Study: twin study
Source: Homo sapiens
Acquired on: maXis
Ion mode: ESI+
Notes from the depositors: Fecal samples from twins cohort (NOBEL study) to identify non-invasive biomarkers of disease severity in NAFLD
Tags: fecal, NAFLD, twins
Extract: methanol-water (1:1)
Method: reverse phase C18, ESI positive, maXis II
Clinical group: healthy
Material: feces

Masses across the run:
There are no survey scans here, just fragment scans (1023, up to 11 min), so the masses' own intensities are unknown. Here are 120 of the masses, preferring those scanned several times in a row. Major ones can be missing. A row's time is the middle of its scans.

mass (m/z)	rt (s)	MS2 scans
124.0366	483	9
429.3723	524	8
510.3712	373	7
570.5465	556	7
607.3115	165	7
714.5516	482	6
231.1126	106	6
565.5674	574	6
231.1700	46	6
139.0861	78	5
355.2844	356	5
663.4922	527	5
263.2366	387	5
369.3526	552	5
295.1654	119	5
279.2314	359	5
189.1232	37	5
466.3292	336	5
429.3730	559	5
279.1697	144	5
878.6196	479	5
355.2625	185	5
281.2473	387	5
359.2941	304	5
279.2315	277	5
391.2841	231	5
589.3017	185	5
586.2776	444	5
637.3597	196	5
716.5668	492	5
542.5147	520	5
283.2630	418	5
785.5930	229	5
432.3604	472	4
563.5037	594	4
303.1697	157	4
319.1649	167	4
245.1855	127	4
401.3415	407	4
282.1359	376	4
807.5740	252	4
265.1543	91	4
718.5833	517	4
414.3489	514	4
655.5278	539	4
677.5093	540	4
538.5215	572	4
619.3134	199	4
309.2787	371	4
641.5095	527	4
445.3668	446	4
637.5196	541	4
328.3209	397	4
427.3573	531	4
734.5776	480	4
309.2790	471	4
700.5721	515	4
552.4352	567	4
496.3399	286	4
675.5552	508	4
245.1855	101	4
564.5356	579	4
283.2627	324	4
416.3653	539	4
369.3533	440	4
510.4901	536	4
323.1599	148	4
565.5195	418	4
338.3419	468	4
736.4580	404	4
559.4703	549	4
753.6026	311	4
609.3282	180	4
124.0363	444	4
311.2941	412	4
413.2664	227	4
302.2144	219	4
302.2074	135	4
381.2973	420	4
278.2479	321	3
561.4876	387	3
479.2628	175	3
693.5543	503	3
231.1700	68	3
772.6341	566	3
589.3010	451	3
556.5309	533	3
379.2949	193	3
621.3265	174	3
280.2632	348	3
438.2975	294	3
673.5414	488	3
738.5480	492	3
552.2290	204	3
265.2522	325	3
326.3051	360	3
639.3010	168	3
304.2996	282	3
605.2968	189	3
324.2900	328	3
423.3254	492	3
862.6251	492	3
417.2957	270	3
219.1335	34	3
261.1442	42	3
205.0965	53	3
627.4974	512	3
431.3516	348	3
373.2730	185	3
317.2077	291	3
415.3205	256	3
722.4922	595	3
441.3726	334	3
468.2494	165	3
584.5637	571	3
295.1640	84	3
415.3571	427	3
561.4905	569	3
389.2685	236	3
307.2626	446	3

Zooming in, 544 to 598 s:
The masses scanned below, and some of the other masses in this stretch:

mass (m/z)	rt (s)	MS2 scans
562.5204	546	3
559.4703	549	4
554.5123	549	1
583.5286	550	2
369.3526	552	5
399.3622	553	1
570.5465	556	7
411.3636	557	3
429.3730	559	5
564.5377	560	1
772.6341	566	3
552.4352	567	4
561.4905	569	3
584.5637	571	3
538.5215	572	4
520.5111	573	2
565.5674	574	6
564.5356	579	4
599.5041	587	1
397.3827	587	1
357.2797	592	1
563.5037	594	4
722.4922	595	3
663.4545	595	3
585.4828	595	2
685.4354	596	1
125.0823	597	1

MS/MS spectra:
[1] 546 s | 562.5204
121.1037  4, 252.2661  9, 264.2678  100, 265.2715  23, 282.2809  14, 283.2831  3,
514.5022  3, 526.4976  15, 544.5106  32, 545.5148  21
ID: [M+H]+ of Cer 18:1;O2/18:2, C36H67NO3 (rule-based lipid annotation).
Peak formulas, by exact mass: 264.2678 = C18H34N+; 526.4976 = C36H64NO+; 544.5106 = C36H66NO2+; 545.5148 = C36H67NO2+•

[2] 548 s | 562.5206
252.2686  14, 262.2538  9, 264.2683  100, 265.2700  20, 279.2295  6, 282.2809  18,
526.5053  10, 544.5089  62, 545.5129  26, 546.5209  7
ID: The fragments point to ceramide: Cer 18:1;O2/18:2, C36H67NO3, [M+H]+. Double-bond positions are not determined.
Peak formulas, by exact mass: 252.2686 = C17H34N+; 262.2538 = C18H32N+; 264.2683 = C18H34N+; 544.5089 = C36H66NO2+

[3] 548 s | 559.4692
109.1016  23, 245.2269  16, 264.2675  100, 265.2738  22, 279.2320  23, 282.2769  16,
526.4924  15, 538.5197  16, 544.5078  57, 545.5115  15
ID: Ion formula probably C34H64NaO4+. This ion alone may not settle the call. Much of the strong signal is not assigned to this ion.

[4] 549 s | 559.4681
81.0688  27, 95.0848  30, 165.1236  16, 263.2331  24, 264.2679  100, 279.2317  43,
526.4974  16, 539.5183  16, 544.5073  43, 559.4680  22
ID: Composition C34H64NaO4+; not identified further. This ion alone may not settle the call.

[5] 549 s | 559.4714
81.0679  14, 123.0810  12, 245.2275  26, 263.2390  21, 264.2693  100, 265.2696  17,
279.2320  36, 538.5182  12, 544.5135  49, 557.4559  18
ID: Ion formula probably C34H64NaO4+. This ion alone may not settle the call. Much of the strong signal is not assigned to this ion.

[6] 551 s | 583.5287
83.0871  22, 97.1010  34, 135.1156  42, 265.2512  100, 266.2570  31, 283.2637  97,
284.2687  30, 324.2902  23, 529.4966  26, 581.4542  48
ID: Ion formula probably C36H71O5+.
Peak formulas, by exact mass: 97.1010 = C7H13+; 135.1156 = C10H15+; 265.2512 = C18H33O+; 283.2637 = C18H35O2+; 529.4966 = C36H65O2+
Possible structures for C36H70O5 [M+H]+ (probability): 2-(2-hexadecanoyloxyethoxy)ethyl hexadecanoate, CCCCCCCCCCCCCCCC(=O)OCCOCCOC(=O)CCCCCCCCCCCCCCC (0.05); 12-(12-hydroxyoctadecanoyloxy)octadecanoic acid, CCCCCCC(O)CCCCCCCCCCC(=O)OC(CCCCCC)CCCCCCCCCCC(=O)O (0.04); 12-(7-hydroxyoctadecanoyloxy)octadecanoic acid, CCCCCCCCCCCC(O)CCCCCC(=O)OC(CCCCCC)CCCCCCCCCCC(=O)O (0.03); 8-hydroxyoctadecanoyl 8-hydroxyoctadecanoate, CCCCCCCCCCC(O)CCCCCCC(=O)OC(=O)CCCCCCC(O)CCCCCCCCCC (0.03); not listed (0.85)

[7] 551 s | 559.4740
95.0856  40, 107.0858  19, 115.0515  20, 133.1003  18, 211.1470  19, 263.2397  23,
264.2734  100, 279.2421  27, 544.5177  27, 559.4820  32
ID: Fragments with one fitting formula: 133.1003 C10H13+, 107.0858 C8H11+, 95.0856 C7H11+.

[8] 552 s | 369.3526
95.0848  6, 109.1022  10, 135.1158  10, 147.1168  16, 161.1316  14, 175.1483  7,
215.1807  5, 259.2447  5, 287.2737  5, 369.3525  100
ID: Composition C27H45+; not identified further. May be an in-source fragment.
Peak formulas, by exact mass: 95.0848 = C7H11+; 135.1158 = C10H15+; 147.1168 = C11H15+; 161.1316 = C12H17+; 175.1483 = C13H19+; 287.2737 = C21H35+; 369.3525 = C27H45+ (precursor)

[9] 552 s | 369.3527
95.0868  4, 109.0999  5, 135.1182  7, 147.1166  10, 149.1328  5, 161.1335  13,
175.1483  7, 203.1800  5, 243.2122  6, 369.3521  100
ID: Composition C27H45+; not identified further. A better scan would help confirm this.
Peak formulas, by exact mass: 147.1166 = C11H15+; 149.1328 = C11H17+; 175.1483 = C13H19+; 203.1800 = C15H23+; 369.3521 = C27H45+ (precursor)
Possible structures (probability): Cholesterol, CC(C)CCCC(C)C1CCC2C3CC=C4CC(O)CCC4(C)C3CCC12C as [M+H-H2O]+ (0.37); 5-beta-cholestan-3-beta,6-beta-diol, CC(C)CCCC(C)C1CCC2C3CC(O)C4CC(O)CCC4(C)C3CCC12C as [M+H-2H2O]+ (0.07); 5beta-cholestane-3alpha,7alpha-diol, CC(C)CCCC(C)C1CCC2C3C(O)CC4CC(O)CCC4(C)C3CCC12C as [M+H-2H2O]+ (0.06); CCCCCCC(C)C1CCC2C3CC=C4CC(O)CCC4(C)C3CCC12C as [M+H-H2O]+ (0.06); not listed (0.44)

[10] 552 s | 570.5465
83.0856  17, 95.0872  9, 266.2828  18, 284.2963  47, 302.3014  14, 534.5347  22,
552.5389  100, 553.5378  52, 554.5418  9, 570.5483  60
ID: Ion formula probably C35H72NO4+. A better scan would help confirm this.

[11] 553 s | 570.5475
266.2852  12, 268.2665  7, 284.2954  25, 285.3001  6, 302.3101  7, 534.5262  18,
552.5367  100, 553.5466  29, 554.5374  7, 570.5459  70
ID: A weak lead: Cer 35:0;O3, C35H71NO4, [M+H]+.
Peak formulas, by exact mass: 266.2852 = C18H36N+; 284.2954 = C18H38NO+; 534.5262 = C35H68NO2+; 552.5367 = C35H70NO3+; 570.5459 = C35H72NO4+ (precursor)

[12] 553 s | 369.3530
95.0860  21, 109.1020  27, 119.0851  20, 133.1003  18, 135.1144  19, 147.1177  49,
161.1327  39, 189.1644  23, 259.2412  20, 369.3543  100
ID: Fragments with one fitting formula: 161.1327 C12H17+, 133.1003 C10H13+, 119.0851 C9H11+, 95.0860 C7H11+.

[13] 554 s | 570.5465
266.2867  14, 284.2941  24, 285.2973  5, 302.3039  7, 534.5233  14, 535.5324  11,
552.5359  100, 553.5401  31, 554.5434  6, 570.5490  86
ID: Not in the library, but it fragments like Cer 36:0;O2 offset by +1.9793 = +O -CH2. That gives C35H71NO4 ([M+H]+). The scaffold is a hypothesis.
Peak formulas, by exact mass: 284.2941 = C18H38NO+; 302.3039 = C18H40NO2+; 534.5233 = C35H68NO2+; 552.5359 = C35H70NO3+; 570.5490 = C35H72NO4+ (precursor)

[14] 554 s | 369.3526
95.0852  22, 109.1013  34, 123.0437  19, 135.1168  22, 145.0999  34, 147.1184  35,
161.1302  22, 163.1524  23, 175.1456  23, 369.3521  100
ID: Ion formula probably C27H45+. May be an in-source fragment.

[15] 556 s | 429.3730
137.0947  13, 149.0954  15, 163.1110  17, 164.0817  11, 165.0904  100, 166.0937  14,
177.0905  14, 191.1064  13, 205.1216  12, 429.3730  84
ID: Ion C29H49O2+, likely [M+H]+ of C29H48O2; structure open. Likely class: Prenol lipids.
Peak formulas, by exact mass: 149.0954 = C10H13O+; 163.1110 = C11H15O+; 165.0904 = C10H13O2+; 177.0905 = C11H13O2+; 191.1064 = C12H15O2+; 205.1216 = C13H17O2+; 429.3730 = C29H49O2+ (precursor)

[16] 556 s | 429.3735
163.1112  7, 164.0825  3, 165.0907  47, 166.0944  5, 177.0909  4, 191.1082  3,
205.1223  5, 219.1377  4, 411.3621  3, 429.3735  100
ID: Ion C29H49O2+, likely [M+H]+ of C29H48O2; structure open.
Peak formulas, by exact mass: 163.1112 = C11H15O+; 165.0907 = C10H13O2+; 177.0909 = C11H13O2+; 205.1223 = C13H17O2+; 219.1377 = C14H19O2+; 411.3621 = C29H47O+; 429.3735 = C29H49O2+ (precursor)

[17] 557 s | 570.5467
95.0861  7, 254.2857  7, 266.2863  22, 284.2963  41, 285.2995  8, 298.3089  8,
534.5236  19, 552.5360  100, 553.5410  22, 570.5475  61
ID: A weak lead: Cer 35:0;O3, C35H71NO4, [M+H]+.
Peak formulas, by exact mass: 95.0861 = C7H11+; 298.3089 = C19H40NO+; 534.5236 = C35H68NO2+; 552.5360 = C35H70NO3+; 570.5475 = C35H72NO4+ (precursor)

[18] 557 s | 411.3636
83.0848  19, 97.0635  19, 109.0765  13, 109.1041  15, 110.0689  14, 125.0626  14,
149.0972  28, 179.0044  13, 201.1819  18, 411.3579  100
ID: Fragments with one fitting formula: 109.0765 C6H9N2+, 83.0848 C6H11+.

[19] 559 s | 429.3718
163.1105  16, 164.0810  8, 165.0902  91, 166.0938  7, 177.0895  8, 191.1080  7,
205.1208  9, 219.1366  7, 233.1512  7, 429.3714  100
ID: Composition C29H49O2+; not identified further. Likely class: Prenol lipids.
Peak formulas, by exact mass: 163.1105 = C11H15O+; 165.0902 = C10H13O2+; 205.1208 = C13H17O2+; 219.1366 = C14H19O2+; 429.3714 = C29H49O2+ (precursor)

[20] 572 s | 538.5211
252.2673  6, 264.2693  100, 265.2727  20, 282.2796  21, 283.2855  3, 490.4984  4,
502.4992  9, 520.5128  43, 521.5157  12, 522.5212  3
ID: Level 3: Cer 18:1;O2/16:0 | C34H67NO3 | [M+H]+.
Peak formulas, by exact mass: 252.2673 = C17H34N+; 264.2693 = C18H34N+; 282.2796 = C18H36NO+; 502.4992 = C34H64NO+

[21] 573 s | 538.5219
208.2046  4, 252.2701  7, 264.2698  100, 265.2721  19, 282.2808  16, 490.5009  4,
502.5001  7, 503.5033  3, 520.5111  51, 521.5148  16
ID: Cer 18:1;O2/16:0, C34H67NO3, [M+H]+; ceramide by its class-specific fragments.
Peak formulas, by exact mass: 208.2046 = C14H26N+; 502.5001 = C34H64NO+

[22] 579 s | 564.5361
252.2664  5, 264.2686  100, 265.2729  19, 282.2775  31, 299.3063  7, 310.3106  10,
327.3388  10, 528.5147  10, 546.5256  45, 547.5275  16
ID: [M+H]+ of Cer 18:1;O2/18:1, C36H69NO3 (rule-based lipid annotation).
Peak formulas, by exact mass: 264.2686 = C18H34N+; 282.2775 = C18H36NO+; 310.3106 = C20H40NO+; 528.5147 = C36H66NO+; 546.5256 = C36H68NO2+

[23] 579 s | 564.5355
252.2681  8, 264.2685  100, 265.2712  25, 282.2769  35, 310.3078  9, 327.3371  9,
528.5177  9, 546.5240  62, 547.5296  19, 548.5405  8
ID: The fragments point to ceramide: Cer 18:1;O2/18:1, C36H69NO3, [M+H]+.
Peak formulas, by exact mass: 252.2681 = C17H34N+; 264.2685 = C18H34N+; 546.5240 = C36H68NO2+

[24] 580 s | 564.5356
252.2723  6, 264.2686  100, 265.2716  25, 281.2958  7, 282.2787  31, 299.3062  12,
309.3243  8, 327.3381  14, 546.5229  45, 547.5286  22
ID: The fragments point to ceramide: Cer 18:1;O2/18:1, C36H69NO3, [M+H]+.
Peak formulas, by exact mass: 264.2686 = C18H34N+; 282.2787 = C18H36NO+; 546.5229 = C36H68NO2+

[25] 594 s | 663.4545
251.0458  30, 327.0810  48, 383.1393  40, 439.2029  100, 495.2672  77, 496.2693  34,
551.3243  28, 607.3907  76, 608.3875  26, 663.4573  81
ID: Level 3: C42H63O4P | [M+H]+ | Tris(2,4-di-tert-butylphenyl)phosphate or isomer | CC(C)(C)c1ccc(OP(=O)(Oc2ccc(C(C)(C)C)cc2C(C)(C)C)Oc2ccc(C(C)(C)C)cc2C(C)(C)C)c(C(C)(C)C)c1.
Peak formulas, by exact mass: 383.1393 = C22H24O4P+; 439.2029 = C26H32O4P+; 495.2672 = C30H40O4P+; 551.3243 = C34H48O4P+; 607.3907 = C38H56O4P+; 663.4573 = C42H64O4P+ (precursor)

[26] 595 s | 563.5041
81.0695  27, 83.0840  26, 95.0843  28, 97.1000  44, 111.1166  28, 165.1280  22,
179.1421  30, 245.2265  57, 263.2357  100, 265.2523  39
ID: Composition C36H67O4+; not identified further. Likely class: Fatty Acyls.
Peak formulas, by exact mass: 81.0695 = C6H9+; 111.1166 = C8H15+; 165.1280 = C11H17O+; 179.1421 = C12H19O+; 245.2265 = C18H29+; 263.2357 = C18H31O+; 265.2523 = C18H33O+

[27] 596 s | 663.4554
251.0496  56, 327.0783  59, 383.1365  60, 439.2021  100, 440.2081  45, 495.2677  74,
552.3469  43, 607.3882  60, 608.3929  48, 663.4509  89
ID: Composition C42H64O4P+; not identified further. Likely class: Organic phosphoric acids and derivatives.
Peak formulas, by exact mass: 439.2021 = C26H32O4P+; 495.2677 = C30H40O4P+; 607.3882 = C38H56O4P+; 663.4509 = C42H64O4P+ (precursor)
Possible structures for C42H63O4P [M+H]+ (probability): Tris(2,4-di-tert-butylphenyl)phosphate, CC(C)(C)c1ccc(OP(=O)(Oc2ccc(C(C)(C)C)cc2C(C)(C)C)Oc2ccc(C(C)(C)C)cc2C(C)(C)C)c(C(C)(C)C)c1 (0.15); not listed (0.85)

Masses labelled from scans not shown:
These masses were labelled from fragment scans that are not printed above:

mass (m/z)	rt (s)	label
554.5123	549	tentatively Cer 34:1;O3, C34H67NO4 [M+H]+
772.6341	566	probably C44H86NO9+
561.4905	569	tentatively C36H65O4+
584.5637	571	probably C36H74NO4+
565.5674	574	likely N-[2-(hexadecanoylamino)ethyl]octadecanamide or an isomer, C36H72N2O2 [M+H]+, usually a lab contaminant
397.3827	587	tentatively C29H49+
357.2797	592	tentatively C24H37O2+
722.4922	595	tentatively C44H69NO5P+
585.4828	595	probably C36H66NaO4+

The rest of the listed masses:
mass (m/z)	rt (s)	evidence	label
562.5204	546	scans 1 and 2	Cer 18:1;O2/18:2, C36H67NO3 [M+H]+
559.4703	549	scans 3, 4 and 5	tentatively C34H64NaO4+ (the spectrum may be mixed)
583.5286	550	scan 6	tentatively C36H71O5+
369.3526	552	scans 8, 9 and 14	C27H45+
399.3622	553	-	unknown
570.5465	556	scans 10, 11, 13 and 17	tentatively Cer 35:0;O3, C35H71NO4 [M+H]+
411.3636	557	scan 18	unknown
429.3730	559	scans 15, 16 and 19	probably C29H48O2 [M+H]+
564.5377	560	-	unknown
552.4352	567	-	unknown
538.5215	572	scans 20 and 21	Cer 18:1;O2/16:0, C34H67NO3 [M+H]+
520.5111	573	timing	probably [M+H-H2O]+ of the molecule that gives 538.5215 (Cer 18:1;O2/16:0)
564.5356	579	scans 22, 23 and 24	Cer 18:1;O2/18:1, C36H69NO3 [M+H]+
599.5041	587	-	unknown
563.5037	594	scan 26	C36H67O4+
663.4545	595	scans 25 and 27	tentatively Tris(2,4-di-tert-butylphenyl)phosphate or an isomer, C42H63O4P [M+H]+, usually a lab contaminant
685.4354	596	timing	probably [M+Na]+ of the molecule that gives 663.4545 (tentatively Tris(2,4-di-tert-butylphenyl)phosphate or an isomer), usually a lab contaminant
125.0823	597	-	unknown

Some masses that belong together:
- At 572 s, 2 masses probably come from one molecule, Cer 18:1;O2/16:0 (C34H67NO3): 538.5215 [M+H]+ and 520.5111 [M+H-H2O]+.
- At 595 s, 2 masses probably come from one molecule, tentatively Tris(2,4-di-tert-butylphenyl)phosphate or an isomer (C42H63O4P), usually a lab contaminant: 663.4545 [M+H]+ and 685.4354 [M+Na]+.